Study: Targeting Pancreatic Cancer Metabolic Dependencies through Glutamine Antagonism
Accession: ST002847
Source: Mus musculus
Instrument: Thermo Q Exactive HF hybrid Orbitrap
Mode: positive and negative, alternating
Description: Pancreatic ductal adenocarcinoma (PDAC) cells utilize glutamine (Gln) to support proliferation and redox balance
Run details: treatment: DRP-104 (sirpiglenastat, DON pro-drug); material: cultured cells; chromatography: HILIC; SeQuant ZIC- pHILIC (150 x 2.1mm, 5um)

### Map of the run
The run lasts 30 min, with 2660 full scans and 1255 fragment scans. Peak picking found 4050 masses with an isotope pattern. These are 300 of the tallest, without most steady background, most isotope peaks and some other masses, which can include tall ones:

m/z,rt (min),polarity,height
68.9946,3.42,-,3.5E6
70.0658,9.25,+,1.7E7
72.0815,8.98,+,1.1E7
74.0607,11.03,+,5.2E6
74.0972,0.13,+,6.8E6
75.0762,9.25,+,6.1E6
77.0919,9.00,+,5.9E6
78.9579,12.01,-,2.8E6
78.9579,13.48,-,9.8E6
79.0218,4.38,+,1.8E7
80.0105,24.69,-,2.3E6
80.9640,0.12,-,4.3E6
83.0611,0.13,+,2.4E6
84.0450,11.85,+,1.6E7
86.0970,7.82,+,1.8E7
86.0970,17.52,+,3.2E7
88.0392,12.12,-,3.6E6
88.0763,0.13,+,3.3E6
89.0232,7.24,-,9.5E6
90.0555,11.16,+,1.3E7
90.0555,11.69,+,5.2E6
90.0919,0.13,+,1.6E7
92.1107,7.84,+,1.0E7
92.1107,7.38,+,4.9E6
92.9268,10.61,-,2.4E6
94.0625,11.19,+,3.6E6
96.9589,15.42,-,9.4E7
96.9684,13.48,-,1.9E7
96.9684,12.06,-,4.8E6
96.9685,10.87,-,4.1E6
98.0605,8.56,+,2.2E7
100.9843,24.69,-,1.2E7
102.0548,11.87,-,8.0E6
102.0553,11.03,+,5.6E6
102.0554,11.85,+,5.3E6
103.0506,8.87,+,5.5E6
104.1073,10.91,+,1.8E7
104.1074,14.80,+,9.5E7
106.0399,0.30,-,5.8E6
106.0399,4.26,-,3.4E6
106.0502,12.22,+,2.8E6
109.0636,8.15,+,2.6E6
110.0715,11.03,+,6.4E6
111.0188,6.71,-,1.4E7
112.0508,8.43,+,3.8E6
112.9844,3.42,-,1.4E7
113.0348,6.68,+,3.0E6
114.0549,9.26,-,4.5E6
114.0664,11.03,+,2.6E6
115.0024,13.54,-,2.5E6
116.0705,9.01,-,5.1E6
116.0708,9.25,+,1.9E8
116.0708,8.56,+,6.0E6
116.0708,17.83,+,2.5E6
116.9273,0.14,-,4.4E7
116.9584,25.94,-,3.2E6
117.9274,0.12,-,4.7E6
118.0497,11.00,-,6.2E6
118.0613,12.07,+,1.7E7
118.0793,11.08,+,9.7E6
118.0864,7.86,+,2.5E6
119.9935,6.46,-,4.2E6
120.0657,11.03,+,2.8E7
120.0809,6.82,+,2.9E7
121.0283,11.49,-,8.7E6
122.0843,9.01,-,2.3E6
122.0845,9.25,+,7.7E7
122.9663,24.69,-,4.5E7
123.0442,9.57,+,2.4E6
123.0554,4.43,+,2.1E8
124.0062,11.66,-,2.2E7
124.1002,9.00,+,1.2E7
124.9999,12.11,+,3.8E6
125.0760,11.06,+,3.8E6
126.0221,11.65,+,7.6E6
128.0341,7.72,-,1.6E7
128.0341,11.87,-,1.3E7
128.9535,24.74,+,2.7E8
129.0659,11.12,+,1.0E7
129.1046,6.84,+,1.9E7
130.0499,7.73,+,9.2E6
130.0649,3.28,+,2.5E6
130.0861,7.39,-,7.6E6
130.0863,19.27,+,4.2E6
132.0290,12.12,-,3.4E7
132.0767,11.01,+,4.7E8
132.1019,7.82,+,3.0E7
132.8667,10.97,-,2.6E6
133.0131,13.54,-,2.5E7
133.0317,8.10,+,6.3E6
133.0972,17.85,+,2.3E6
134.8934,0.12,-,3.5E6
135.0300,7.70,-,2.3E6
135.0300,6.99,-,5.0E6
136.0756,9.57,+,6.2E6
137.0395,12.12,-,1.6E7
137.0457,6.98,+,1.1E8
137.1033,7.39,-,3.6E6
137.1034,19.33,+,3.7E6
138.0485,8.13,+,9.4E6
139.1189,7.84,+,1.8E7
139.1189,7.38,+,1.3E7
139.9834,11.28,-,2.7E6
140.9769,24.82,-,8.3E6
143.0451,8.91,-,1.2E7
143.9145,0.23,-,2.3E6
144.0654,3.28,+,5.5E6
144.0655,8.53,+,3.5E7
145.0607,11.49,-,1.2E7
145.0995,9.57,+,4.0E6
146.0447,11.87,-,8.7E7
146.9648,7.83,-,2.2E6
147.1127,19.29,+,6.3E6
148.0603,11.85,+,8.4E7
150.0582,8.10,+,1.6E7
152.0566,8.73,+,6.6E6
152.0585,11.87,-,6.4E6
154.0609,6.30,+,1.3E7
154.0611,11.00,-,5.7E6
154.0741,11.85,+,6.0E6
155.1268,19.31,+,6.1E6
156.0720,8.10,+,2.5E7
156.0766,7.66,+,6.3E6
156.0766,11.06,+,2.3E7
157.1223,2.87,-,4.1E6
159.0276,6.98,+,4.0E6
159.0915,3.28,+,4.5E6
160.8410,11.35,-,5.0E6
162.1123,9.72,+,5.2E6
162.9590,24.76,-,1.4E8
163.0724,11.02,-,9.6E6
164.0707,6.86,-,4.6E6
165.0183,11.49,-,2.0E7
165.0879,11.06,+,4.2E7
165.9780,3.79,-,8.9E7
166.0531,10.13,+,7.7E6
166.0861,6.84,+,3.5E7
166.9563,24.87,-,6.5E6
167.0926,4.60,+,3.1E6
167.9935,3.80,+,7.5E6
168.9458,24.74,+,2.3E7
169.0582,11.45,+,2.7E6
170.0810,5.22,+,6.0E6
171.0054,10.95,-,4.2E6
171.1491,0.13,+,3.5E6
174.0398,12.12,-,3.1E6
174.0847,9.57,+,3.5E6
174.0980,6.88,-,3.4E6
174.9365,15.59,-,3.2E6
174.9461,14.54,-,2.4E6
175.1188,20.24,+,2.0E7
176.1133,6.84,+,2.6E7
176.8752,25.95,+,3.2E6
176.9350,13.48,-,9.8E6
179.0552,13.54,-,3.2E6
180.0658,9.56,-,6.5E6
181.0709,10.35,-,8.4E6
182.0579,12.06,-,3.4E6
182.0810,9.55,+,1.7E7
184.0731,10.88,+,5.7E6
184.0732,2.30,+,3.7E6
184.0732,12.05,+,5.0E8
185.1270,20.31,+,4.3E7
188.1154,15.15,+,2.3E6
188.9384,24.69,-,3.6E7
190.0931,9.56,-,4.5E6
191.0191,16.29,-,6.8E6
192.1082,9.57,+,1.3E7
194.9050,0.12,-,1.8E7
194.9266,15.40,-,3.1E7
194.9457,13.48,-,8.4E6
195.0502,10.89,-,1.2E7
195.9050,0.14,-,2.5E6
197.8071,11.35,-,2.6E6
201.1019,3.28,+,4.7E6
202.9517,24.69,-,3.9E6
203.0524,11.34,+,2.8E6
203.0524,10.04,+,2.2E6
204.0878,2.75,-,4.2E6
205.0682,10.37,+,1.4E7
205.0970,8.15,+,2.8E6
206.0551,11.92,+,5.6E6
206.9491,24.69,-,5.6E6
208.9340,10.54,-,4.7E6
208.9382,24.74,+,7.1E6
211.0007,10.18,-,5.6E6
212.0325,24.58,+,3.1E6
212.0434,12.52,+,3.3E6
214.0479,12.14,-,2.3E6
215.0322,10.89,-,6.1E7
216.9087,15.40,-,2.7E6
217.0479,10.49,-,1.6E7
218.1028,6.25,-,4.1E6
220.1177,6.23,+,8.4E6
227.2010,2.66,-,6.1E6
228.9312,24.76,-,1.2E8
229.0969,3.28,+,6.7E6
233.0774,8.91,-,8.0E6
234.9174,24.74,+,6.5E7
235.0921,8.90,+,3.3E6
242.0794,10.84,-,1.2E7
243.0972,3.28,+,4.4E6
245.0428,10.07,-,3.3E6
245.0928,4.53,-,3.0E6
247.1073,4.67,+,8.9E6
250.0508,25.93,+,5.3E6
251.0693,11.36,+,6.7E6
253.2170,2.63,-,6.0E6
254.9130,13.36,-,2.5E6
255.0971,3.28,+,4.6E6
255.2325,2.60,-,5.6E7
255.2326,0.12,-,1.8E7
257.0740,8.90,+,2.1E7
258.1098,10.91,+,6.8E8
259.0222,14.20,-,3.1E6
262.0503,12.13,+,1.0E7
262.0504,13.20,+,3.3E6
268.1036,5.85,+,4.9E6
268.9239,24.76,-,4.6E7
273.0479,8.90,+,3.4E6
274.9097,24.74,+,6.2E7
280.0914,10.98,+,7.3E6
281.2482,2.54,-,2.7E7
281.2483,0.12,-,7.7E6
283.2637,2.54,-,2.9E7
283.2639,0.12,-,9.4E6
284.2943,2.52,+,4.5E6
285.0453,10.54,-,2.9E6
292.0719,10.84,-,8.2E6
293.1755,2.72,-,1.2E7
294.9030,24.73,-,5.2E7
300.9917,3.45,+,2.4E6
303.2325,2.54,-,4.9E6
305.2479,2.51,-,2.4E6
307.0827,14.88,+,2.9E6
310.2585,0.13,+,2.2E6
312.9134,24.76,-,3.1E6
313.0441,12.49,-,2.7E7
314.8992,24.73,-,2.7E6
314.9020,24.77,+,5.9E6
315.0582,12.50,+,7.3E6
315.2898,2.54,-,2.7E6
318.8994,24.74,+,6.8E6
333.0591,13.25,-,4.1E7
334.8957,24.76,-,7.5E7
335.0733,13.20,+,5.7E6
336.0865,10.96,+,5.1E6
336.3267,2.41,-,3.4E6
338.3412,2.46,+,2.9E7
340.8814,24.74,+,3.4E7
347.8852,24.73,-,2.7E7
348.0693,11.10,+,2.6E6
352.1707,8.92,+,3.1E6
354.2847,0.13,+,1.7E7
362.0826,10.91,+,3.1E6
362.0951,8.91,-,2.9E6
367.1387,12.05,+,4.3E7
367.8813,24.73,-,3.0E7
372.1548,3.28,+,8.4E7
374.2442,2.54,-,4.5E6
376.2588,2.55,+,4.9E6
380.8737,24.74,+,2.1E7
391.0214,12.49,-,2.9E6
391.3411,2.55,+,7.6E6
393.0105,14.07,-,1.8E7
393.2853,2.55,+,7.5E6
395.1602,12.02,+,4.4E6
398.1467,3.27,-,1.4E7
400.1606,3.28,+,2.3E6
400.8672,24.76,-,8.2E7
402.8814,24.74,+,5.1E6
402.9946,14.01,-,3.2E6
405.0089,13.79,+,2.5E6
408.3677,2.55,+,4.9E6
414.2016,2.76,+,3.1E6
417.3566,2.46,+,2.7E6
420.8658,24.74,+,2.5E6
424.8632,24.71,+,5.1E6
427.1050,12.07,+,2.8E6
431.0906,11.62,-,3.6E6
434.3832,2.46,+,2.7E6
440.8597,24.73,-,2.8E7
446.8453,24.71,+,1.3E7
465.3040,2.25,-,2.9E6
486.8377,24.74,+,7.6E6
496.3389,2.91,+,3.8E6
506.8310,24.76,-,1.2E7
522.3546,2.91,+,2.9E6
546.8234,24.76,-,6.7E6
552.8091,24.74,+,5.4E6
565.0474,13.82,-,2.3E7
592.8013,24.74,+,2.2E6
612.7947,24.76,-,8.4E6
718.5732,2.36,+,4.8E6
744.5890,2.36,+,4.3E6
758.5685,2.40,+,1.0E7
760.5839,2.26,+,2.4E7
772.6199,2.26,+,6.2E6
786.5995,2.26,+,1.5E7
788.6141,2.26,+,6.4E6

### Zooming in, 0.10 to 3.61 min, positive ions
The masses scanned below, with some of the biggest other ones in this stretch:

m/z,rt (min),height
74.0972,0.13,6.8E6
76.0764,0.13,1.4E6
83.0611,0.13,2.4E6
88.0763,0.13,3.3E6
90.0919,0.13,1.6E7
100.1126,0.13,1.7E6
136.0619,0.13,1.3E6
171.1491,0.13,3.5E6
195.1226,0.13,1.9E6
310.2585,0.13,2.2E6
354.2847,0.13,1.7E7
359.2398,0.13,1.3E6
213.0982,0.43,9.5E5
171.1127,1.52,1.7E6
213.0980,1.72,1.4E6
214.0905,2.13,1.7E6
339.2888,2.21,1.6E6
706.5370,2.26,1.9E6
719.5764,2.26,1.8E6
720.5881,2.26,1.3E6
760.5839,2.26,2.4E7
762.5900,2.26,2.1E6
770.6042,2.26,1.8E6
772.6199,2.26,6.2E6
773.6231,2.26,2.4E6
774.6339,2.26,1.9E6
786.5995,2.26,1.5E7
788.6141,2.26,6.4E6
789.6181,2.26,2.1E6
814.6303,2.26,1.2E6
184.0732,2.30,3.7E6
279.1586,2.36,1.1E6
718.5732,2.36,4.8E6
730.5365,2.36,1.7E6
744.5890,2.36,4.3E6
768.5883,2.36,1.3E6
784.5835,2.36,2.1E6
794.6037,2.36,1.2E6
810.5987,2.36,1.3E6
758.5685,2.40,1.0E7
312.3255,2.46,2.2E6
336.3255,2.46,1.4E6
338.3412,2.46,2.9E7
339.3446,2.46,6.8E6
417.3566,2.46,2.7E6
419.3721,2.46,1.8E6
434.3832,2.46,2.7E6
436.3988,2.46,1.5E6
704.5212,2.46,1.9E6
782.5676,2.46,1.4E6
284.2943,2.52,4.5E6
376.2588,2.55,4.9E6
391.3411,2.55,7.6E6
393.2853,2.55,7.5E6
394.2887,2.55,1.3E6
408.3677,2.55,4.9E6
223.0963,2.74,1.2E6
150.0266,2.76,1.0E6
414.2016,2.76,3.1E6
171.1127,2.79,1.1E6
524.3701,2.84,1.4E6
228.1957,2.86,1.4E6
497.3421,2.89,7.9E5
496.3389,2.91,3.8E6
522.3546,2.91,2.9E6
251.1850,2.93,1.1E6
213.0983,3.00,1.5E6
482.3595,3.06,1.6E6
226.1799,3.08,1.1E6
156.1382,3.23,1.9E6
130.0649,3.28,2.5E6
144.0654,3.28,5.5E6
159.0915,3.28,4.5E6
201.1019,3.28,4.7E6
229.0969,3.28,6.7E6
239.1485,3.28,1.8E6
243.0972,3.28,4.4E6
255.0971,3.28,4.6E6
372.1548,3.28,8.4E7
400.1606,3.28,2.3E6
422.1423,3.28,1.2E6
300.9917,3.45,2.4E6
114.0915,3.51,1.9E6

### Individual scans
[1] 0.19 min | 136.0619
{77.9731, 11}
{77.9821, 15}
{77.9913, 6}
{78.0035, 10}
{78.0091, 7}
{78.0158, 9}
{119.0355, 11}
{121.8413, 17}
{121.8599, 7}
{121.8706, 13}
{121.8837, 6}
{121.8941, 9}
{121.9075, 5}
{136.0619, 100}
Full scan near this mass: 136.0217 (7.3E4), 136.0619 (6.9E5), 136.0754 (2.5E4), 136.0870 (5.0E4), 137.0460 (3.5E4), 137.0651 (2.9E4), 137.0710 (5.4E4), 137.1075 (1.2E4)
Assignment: Precursor loses NH3 to 119.0355.

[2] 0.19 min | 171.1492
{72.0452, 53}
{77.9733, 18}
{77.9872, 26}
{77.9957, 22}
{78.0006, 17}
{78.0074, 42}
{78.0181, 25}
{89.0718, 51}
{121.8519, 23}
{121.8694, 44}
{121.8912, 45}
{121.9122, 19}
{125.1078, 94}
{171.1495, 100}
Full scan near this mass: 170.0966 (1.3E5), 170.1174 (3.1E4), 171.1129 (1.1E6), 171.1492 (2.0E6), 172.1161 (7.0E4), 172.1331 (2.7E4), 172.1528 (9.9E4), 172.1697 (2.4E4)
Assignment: Tentative composition C9H19N2O+.

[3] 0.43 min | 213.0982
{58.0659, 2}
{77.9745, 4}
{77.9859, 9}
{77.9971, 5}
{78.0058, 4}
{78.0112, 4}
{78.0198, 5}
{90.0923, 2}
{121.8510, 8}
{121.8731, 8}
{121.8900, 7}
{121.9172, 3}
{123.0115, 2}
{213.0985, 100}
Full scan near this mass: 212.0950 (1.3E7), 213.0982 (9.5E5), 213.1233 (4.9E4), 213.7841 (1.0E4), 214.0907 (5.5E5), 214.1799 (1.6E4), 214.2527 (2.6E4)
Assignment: Composition C7H18NO4S+; not identified further. The selected precursor is its M+1 isotope peak.

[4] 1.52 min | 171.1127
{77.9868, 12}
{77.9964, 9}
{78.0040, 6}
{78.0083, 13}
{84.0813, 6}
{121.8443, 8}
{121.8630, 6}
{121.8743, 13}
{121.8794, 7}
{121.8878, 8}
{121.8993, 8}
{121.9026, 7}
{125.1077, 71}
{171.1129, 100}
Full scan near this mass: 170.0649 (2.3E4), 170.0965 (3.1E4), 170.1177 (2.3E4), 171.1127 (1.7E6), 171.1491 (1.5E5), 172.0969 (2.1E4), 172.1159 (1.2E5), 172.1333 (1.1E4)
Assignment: C8H15N2O2+; most likely C8H14N2O2 as [M+H]+. No structure assigned.

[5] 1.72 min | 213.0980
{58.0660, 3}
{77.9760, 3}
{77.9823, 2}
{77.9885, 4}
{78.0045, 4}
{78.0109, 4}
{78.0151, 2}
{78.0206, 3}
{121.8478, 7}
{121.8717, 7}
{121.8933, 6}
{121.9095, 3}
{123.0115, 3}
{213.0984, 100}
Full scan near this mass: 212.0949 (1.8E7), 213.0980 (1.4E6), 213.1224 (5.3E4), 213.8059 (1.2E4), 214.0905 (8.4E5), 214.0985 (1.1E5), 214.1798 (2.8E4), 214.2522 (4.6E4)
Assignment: Composition C7H18NO4S+; not identified further. The selected precursor is its M+1 isotope peak.

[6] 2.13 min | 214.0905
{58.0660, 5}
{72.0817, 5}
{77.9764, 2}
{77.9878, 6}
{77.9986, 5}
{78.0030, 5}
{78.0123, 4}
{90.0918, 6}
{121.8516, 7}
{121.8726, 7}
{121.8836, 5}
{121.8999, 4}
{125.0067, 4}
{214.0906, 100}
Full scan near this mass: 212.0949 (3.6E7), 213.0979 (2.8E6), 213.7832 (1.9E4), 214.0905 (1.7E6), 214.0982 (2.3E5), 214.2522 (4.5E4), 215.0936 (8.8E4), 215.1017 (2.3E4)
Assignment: Unknown.

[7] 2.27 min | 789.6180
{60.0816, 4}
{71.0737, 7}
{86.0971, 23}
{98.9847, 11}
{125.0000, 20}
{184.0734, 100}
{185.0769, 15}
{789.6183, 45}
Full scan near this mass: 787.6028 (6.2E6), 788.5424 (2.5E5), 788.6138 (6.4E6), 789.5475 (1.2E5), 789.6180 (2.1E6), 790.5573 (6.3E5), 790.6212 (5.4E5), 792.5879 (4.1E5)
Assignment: [M+H]+ of PC 36:1, C44H86NO8P. The selected precursor is its M+1 isotope peak.

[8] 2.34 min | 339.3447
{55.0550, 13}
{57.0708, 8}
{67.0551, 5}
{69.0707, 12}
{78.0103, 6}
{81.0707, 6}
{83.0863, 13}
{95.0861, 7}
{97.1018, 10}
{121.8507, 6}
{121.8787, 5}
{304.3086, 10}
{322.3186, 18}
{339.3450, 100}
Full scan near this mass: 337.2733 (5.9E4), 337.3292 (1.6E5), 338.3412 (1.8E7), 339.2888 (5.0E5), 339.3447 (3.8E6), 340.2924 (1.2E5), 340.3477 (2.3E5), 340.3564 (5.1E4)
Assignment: Composition C22H44NO+; not identified further. The selected precursor is its M+1 isotope peak.

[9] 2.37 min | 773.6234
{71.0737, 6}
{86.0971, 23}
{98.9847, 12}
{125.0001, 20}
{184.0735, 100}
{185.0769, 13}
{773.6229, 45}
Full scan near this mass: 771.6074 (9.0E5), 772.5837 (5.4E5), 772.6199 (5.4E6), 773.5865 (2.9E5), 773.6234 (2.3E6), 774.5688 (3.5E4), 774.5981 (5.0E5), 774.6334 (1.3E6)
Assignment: Probably PC O-36:2, C44H86NO7P, as [M+H]+. The selected precursor is its M+1 isotope peak.

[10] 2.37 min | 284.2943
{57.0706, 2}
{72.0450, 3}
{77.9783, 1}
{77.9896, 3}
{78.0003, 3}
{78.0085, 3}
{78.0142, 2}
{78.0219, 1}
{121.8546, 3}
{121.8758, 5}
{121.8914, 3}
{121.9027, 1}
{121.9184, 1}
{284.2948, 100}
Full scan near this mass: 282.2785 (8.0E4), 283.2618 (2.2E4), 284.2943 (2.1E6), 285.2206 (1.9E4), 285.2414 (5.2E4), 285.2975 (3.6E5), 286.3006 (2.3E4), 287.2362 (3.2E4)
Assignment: Tentative composition C18H38NO+.

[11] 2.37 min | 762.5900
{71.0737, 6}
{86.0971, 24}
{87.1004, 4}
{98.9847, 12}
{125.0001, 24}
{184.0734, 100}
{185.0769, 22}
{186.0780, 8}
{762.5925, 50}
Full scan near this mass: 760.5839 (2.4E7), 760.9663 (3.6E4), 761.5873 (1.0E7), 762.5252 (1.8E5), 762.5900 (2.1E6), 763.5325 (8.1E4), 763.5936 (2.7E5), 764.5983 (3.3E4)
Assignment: C42H83NO8P+; most likely C42H82NO8P as [M+H]+. No structure assigned. The selected precursor is its M+2 isotope peak.

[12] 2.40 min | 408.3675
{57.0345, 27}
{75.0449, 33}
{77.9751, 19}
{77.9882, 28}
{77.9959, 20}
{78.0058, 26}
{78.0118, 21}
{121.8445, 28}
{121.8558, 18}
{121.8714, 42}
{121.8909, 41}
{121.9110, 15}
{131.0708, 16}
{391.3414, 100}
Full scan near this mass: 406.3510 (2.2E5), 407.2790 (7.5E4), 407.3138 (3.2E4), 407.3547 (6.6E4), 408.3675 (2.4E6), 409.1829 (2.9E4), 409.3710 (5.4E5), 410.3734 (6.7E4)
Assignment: Unknown.

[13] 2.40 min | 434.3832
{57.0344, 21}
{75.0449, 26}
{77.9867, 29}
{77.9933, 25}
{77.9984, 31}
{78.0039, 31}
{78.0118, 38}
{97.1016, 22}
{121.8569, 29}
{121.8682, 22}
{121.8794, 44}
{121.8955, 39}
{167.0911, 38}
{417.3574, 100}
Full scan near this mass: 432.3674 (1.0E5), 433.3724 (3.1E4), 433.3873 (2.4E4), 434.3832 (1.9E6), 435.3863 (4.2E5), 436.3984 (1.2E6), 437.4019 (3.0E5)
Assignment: Tentative composition C24H52NO5+. Another ion of the same compound would help confirm this.

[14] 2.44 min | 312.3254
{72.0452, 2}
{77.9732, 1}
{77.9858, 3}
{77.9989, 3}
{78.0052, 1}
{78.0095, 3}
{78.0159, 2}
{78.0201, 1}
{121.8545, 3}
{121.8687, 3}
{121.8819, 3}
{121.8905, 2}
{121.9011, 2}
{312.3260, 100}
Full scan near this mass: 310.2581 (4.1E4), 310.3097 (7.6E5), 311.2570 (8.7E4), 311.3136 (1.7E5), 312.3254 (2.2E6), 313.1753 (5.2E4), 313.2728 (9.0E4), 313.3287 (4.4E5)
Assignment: Tentative composition C20H42NO+. The call may need more than this one scan.

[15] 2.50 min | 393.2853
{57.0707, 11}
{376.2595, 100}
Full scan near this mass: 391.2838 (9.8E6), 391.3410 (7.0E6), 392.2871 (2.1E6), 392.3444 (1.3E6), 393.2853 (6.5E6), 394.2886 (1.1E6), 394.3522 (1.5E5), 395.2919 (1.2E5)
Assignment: Composition C21H37N4O3+; not identified further. Another ion of the same compound would help confirm this.

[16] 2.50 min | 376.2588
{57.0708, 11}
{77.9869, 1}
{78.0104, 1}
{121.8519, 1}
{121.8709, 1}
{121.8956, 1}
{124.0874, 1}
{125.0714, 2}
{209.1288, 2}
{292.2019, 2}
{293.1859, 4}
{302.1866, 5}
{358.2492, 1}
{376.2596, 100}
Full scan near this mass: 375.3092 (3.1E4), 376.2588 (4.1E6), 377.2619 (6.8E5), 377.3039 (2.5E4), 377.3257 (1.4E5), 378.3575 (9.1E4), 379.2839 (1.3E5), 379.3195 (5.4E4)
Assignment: [M+H]+ of C21H33N3O3, probably CC(C)(C)C(=O)Nc1cc(NC(=O)C(C)(C)C)cc(NC(=O)C(C)(C)C)c1.
Fragment ions:
  376.2596 precursor
  209.1288 C11H17N2O2+ loss of C10H17NO
  125.0714 C6H9N2O+
  124.0874 C6H10N3+
  57.0708 C4H9+ (*C(C)(C)C)
Ranked candidates for C21H33N3O3 [M+H]+:
  72% CC(C)(C)C(=O)Nc1cc(NC(=O)C(C)(C)C)cc(NC(=O)C(C)(C)C)c1
  28% none of these

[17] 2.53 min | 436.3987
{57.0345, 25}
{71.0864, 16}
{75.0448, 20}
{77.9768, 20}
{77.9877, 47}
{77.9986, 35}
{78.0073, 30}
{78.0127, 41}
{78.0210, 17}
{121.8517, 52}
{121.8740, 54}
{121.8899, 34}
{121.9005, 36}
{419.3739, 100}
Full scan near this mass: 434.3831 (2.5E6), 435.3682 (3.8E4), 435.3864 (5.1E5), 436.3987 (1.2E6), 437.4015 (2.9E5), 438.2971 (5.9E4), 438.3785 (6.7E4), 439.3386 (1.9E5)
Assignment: Composition C24H54NO5+; not identified further. Another ion of the same compound would help confirm this. Much of the strong signal is not assigned to this ion.

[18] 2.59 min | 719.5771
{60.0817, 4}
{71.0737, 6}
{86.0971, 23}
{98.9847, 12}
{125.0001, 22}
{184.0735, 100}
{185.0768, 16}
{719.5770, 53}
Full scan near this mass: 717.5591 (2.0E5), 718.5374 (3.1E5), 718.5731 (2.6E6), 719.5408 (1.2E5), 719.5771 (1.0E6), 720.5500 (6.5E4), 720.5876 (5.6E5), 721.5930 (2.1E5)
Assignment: [M+H]+ of PC O-32:1, C40H80NO7P. The selected precursor is its M+1 isotope peak.

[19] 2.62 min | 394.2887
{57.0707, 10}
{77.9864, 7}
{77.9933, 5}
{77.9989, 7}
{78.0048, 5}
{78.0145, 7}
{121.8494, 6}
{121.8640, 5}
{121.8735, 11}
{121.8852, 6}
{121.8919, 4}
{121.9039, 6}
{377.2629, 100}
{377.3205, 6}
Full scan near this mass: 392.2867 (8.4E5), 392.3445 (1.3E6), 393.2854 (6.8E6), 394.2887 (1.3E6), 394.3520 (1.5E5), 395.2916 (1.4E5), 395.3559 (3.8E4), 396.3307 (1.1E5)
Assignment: Tentative composition C21H37N4O3+. The selected precursor is its M+1 isotope peak.

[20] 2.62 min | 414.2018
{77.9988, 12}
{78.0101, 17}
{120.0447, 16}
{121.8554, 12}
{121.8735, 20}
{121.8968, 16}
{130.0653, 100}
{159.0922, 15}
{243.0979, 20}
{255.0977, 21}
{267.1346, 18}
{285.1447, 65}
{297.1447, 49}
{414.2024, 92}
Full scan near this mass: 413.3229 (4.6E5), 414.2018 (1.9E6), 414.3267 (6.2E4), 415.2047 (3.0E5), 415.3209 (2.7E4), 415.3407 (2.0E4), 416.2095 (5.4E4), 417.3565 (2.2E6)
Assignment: Tentative composition C22H28N3O5+.
Fragment ions:
  414.2024 precursor
  267.1346 C13H19N2O4+ loss of C9H9NO
  243.0979 C10H15N2O5+ loss of C12H13N
  159.0922 C10H11N2+
  130.0653 C9H8N+
  120.0447 C7H6NO+
  77.9988 C4NO+

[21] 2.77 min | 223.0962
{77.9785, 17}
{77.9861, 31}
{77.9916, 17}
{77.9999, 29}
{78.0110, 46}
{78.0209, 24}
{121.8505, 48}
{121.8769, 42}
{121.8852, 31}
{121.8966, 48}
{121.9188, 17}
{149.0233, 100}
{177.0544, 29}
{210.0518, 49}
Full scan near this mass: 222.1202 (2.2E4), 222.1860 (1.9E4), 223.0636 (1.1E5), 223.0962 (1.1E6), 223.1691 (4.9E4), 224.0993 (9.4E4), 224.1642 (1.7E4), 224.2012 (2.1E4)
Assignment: C12H15O4+; most likely C12H14O4 as [M+H]+. No structure assigned. Much of the strong signal is not assigned to this ion.

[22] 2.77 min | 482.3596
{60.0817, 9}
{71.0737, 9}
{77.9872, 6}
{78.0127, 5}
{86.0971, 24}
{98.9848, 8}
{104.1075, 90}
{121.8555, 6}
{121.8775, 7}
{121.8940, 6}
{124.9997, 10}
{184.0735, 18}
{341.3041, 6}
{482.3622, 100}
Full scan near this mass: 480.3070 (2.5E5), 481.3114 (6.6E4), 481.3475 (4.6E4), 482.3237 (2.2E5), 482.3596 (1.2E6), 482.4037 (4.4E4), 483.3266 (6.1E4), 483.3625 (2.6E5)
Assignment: Probably LPC O-16:0, C24H52NO6P, as [M+H]+.
Fragment ions:
  482.3622 precursor
  184.0735 C5H15NO4P+
  124.9997 C2H6O4P+
  104.1075 C5H14NO+
  98.9848 H4O4P+
  86.0971 C5H12N+
  60.0817 C3H10N+

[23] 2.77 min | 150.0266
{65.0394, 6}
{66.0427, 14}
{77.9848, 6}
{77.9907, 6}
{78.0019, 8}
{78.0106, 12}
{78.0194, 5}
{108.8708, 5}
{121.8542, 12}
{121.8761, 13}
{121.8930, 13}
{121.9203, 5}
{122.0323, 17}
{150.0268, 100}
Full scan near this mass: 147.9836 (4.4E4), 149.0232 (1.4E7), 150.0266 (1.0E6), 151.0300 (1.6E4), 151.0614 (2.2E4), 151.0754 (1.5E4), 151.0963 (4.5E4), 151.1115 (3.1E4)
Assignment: Precursor loses CO to 122.0323.

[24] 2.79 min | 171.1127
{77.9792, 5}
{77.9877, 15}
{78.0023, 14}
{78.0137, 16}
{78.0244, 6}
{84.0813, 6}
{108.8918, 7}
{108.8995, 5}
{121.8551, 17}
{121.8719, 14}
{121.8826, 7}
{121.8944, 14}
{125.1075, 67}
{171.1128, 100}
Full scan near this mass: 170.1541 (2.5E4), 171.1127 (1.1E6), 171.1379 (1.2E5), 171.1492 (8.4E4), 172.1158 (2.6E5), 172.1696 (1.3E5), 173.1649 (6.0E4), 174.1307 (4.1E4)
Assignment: Precursor loses CH2O2 to 125.1075.

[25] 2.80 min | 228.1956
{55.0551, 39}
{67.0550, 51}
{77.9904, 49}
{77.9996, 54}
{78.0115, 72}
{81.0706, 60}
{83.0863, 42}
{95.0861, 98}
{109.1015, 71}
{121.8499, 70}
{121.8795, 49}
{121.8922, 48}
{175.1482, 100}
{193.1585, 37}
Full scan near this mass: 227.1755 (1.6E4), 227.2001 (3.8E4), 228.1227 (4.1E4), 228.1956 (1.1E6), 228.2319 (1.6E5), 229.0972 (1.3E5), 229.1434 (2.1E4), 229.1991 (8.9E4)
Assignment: [M+H]+ of C13H25NO2; a weak lead is 1-(heptan-2-ylamino)cyclopentane-1-carboxylic acid, CCCCCC(C)NC1(C(=O)O)CCCC1 or something close to it.

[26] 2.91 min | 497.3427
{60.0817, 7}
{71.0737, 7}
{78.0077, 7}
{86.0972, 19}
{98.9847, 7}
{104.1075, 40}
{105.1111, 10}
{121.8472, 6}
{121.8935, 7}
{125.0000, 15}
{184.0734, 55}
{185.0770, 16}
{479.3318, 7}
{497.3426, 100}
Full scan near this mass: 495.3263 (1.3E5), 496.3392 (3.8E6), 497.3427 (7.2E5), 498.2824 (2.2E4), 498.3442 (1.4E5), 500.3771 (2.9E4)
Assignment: No confident match or formula.

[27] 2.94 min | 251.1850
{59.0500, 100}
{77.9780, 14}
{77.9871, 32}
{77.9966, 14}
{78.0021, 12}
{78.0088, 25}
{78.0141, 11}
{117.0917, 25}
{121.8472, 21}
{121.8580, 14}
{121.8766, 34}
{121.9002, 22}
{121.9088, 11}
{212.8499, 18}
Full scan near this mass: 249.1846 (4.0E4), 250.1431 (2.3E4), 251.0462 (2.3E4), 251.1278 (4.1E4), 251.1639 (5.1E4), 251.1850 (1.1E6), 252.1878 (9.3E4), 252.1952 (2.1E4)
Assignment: [M+H]+ of C12H26O5; best candidate, uncertain: Tetrapropylene glycol, CC(O)COC(C)COC(C)COC(C)CO. Much of the strong signal is not assigned to this ion.

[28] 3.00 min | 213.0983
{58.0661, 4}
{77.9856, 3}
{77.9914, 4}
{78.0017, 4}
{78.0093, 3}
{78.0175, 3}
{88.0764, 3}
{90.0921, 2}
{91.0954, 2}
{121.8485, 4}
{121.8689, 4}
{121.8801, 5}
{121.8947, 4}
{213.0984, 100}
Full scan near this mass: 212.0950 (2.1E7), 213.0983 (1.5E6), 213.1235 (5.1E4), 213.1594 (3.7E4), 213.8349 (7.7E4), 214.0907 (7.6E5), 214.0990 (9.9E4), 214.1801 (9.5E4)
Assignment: Composition C7H18NO4S+; not identified further. The selected precursor is its M+1 isotope peak.

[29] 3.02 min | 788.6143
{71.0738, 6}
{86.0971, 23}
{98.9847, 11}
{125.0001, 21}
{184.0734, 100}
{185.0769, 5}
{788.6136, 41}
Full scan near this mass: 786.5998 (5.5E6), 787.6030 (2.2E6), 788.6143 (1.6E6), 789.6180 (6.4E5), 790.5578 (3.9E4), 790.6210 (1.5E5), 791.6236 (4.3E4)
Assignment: phosphatidylcholine; PC 36:1; C44H86NO8P; [M+H]+. Sum composition; the individual chains are not resolved.
Fragment ions:
  788.6136 precursor
  184.0734 C5H15NO4P+
  125.0001 C2H6O4P+
  98.9847 H4O4P+
  86.0971 C5H12N+

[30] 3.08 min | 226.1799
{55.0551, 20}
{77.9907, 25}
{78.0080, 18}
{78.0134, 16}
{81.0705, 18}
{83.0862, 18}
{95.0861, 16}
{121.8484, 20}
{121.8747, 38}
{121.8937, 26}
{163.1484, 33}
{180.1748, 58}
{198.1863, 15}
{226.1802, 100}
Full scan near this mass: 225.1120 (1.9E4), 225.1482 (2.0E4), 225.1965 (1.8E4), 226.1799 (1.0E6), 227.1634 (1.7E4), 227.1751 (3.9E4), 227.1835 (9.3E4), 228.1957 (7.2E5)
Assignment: Tentative composition C13H24NO2+.
Fragment ions:
  226.1802 precursor
  198.1863 C12H24NO+ loss of CO
  180.1748 C12H22N+ loss of CH2O2
  163.1484 C12H19+ loss of CH5NO2
  95.0861 C7H11+ loss of C6H13NO2
  83.0862 C6H11+ loss of C7H13NO2
  81.0705 C6H9+ loss of C7H15NO2
  55.0551 C4H7+ loss of C9H17NO2

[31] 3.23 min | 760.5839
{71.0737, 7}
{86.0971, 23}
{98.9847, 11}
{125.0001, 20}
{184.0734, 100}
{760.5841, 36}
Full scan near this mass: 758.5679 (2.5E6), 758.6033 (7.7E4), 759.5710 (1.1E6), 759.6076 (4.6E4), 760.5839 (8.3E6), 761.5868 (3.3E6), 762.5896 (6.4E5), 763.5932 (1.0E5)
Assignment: phosphatidylcholine; PC 34:1; C42H82NO8P; [M+H]+.
Fragment ions:
  760.5841 precursor
  184.0734 C5H15NO4P+
  125.0001 C2H6O4P+
  98.9847 H4O4P+
  86.0971 C5H12N+

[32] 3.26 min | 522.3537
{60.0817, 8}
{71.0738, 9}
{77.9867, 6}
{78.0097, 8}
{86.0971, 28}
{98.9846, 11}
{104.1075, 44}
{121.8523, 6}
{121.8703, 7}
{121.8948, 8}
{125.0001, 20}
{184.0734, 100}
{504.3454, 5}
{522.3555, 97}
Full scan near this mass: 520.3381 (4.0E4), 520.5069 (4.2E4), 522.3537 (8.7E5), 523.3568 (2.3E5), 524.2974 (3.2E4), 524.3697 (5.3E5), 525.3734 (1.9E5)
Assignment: [M+H]+ of LPC 18:1, C26H52NO7P (rule-based lipid annotation).
Fragment ions:
  522.3555 precursor
  184.0734 C5H15NO4P+
  125.0001 C2H6O4P+
  104.1075 C5H14NO+
  98.9846 H4O4P+
  86.0971 C5H12N+
  60.0817 C3H10N+

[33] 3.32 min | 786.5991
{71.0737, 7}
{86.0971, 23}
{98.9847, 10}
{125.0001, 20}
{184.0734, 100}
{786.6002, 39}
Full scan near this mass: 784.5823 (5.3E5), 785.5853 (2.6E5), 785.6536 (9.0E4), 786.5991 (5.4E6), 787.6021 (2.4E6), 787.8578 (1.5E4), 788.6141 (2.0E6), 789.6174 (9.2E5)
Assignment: Lipid: PC 36:2 (C44H84NO8P, [M+H]+).
Fragment ions:
  786.6002 precursor
  184.0734 C5H15NO4P+
  125.0001 C2H6O4P+
  98.9847 H4O4P+
  86.0971 C5H12N+

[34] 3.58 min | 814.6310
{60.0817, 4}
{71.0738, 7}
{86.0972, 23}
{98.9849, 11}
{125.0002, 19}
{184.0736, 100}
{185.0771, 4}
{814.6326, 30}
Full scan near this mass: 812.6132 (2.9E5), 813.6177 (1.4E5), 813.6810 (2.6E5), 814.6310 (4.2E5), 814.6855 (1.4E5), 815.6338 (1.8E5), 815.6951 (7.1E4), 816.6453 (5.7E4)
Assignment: PC 38:2, C46H88NO8P, [M+H]+; phosphatidylcholine by its class-specific fragments. Only the total of carbons and double bonds is known.
Fragment ions:
  814.6326 precursor
  184.0736 C5H15NO4P+
  125.0002 C2H6O4P+
  98.9849 H4O4P+
  86.0972 C5H12N+
  60.0817 C3H10N+

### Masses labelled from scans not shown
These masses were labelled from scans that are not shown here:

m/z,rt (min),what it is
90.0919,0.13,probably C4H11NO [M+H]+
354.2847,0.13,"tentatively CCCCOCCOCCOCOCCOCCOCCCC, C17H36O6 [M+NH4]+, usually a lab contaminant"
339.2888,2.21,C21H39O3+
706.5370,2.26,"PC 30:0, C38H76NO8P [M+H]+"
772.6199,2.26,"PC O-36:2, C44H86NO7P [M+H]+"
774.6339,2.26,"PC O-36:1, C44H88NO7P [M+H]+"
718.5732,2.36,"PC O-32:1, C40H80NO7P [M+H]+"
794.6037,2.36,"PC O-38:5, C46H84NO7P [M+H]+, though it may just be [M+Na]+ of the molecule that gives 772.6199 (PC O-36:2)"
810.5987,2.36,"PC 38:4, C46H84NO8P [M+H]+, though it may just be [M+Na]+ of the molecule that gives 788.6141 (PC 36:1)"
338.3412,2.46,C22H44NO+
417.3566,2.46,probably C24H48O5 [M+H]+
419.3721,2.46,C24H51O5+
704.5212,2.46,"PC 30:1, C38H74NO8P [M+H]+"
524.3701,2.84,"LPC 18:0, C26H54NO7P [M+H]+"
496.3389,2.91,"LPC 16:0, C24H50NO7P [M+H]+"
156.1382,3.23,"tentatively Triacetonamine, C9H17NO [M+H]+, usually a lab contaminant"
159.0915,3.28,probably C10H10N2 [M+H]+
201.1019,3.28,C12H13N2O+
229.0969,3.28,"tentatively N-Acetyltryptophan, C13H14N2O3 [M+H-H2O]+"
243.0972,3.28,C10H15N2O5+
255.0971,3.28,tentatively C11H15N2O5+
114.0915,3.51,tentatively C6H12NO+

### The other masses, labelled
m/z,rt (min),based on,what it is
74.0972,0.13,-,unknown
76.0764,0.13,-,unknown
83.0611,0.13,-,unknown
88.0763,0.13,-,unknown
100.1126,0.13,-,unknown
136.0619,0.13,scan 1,unknown
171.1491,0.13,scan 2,tentatively C9H19N2O+
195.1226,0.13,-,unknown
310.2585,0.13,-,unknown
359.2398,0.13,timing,"probably [M+Na]+ of the molecule that gives 354.2847 (tentatively CCCCOCCOCCOCOCCOCCOCCCC), usually a lab contaminant"
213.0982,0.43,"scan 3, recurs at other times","perhaps an isotope peak of C7H18NO4S+ (perhaps background, or a peak's tail)"
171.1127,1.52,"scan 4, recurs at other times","probably C8H14N2O2 [M+H]+ (perhaps background, or a peak's tail)"
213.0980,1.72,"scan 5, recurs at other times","perhaps an isotope peak of C7H18NO4S+ (perhaps background, or a peak's tail)"
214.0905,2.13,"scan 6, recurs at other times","unknown (perhaps background, or a peak's tail)"
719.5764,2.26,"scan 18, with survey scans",probably an isotope peak of 718.5732
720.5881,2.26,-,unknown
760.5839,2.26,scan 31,"PC 34:1, C42H82NO8P [M+H]+"
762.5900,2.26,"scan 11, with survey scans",probably an isotope peak of 760.5839
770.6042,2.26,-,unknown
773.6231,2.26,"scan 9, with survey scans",probably an isotope peak of 772.6199
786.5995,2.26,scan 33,"PC 36:2, C44H84NO8P [M+H]+"
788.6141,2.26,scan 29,"PC 36:1, C44H86NO8P [M+H]+"
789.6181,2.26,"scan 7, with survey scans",probably an isotope peak of 788.6141
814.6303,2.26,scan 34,"PC 38:2, C46H88NO8P [M+H]+"
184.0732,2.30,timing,probably an in-source fragment of the molecule that gives 760.5839 (PC 34:1)
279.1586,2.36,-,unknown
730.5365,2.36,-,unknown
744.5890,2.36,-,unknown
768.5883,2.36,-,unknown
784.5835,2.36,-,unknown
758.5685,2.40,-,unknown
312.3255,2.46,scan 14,tentatively C20H42NO+
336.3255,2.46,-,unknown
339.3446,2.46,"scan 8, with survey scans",probably an isotope peak of 338.3412
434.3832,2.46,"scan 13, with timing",probably [M+NH4]+ of the molecule that gives 417.3566 (C24H48O5)
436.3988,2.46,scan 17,probably C24H54NO5+ (the spectrum may be mixed)
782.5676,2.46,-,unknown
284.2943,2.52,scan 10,tentatively C18H38NO+
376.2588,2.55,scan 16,"likely CC(C)(C)C(=O)Nc1cc(NC(=O)C(C)(C)C)cc(NC(=O)C(C)(C)C)c1, C21H33N3O3 [M+H]+, usually a lab contaminant"
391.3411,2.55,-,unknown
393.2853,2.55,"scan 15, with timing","probably [M+NH4]+ of the molecule that gives 376.2588 (C21H33N3O3), usually a lab contaminant"
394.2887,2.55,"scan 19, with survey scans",probably an isotope peak of 393.2853
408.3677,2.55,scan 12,unknown
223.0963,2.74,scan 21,probably C12H14O4 [M+H]+ (the spectrum may be mixed)
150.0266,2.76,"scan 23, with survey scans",probably an isotope peak of 149.0233
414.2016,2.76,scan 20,tentatively C22H28N3O5+
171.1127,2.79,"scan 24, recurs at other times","unknown (perhaps background, or a peak's tail)"
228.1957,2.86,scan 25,"tentatively 1-(heptan-2-ylamino)cyclopentane-1-carboxylic acid or an isomer, C13H25NO2 [M+H]+"
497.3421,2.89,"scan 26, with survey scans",probably an isotope peak of 496.3389
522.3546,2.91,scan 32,"LPC 18:1, C26H52NO7P [M+H]+"
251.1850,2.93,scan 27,"tentatively Tetrapropylene glycol, C12H26O5 [M+H]+ (the spectrum may be mixed), usually a lab contaminant"
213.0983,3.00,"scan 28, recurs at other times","perhaps an isotope peak of C7H18NO4S+ (perhaps background, or a peak's tail)"
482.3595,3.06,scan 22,"likely LPC O-16:0, C24H52NO6P [M+H]+"
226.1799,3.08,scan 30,tentatively C13H24NO2+
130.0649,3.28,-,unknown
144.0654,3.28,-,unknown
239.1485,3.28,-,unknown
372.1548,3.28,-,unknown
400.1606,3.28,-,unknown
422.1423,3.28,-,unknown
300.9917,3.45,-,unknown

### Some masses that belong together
- At 0.13 min, 2 masses probably come from one molecule, tentatively CCCCOCCOCCOCOCCOCCOCCCC (C17H36O6), usually a lab contaminant: 354.2847 [M+NH4]+ and 359.2398 [M+Na]+.
- At 2.26 min, 2 masses probably come from one molecule, PC 34:1 (C42H82NO8P): 760.5839 [M+H]+ and 184.0732 fragment.
- At 2.46 min, 2 masses probably come from one molecule, C24H48O5: 417.3566 [M+H]+ and 434.3832 [M+NH4]+.
- At 2.55 min, 2 masses probably come from one molecule, likely CC(C)(C)C(=O)Nc1cc(NC(=O)C(C)(C)C)cc(NC(=O)C(C)(C)C)c1 (C21H33N3O3), usually a lab contaminant: 376.2588 [M+H]+ and 393.2853 [M+NH4]+.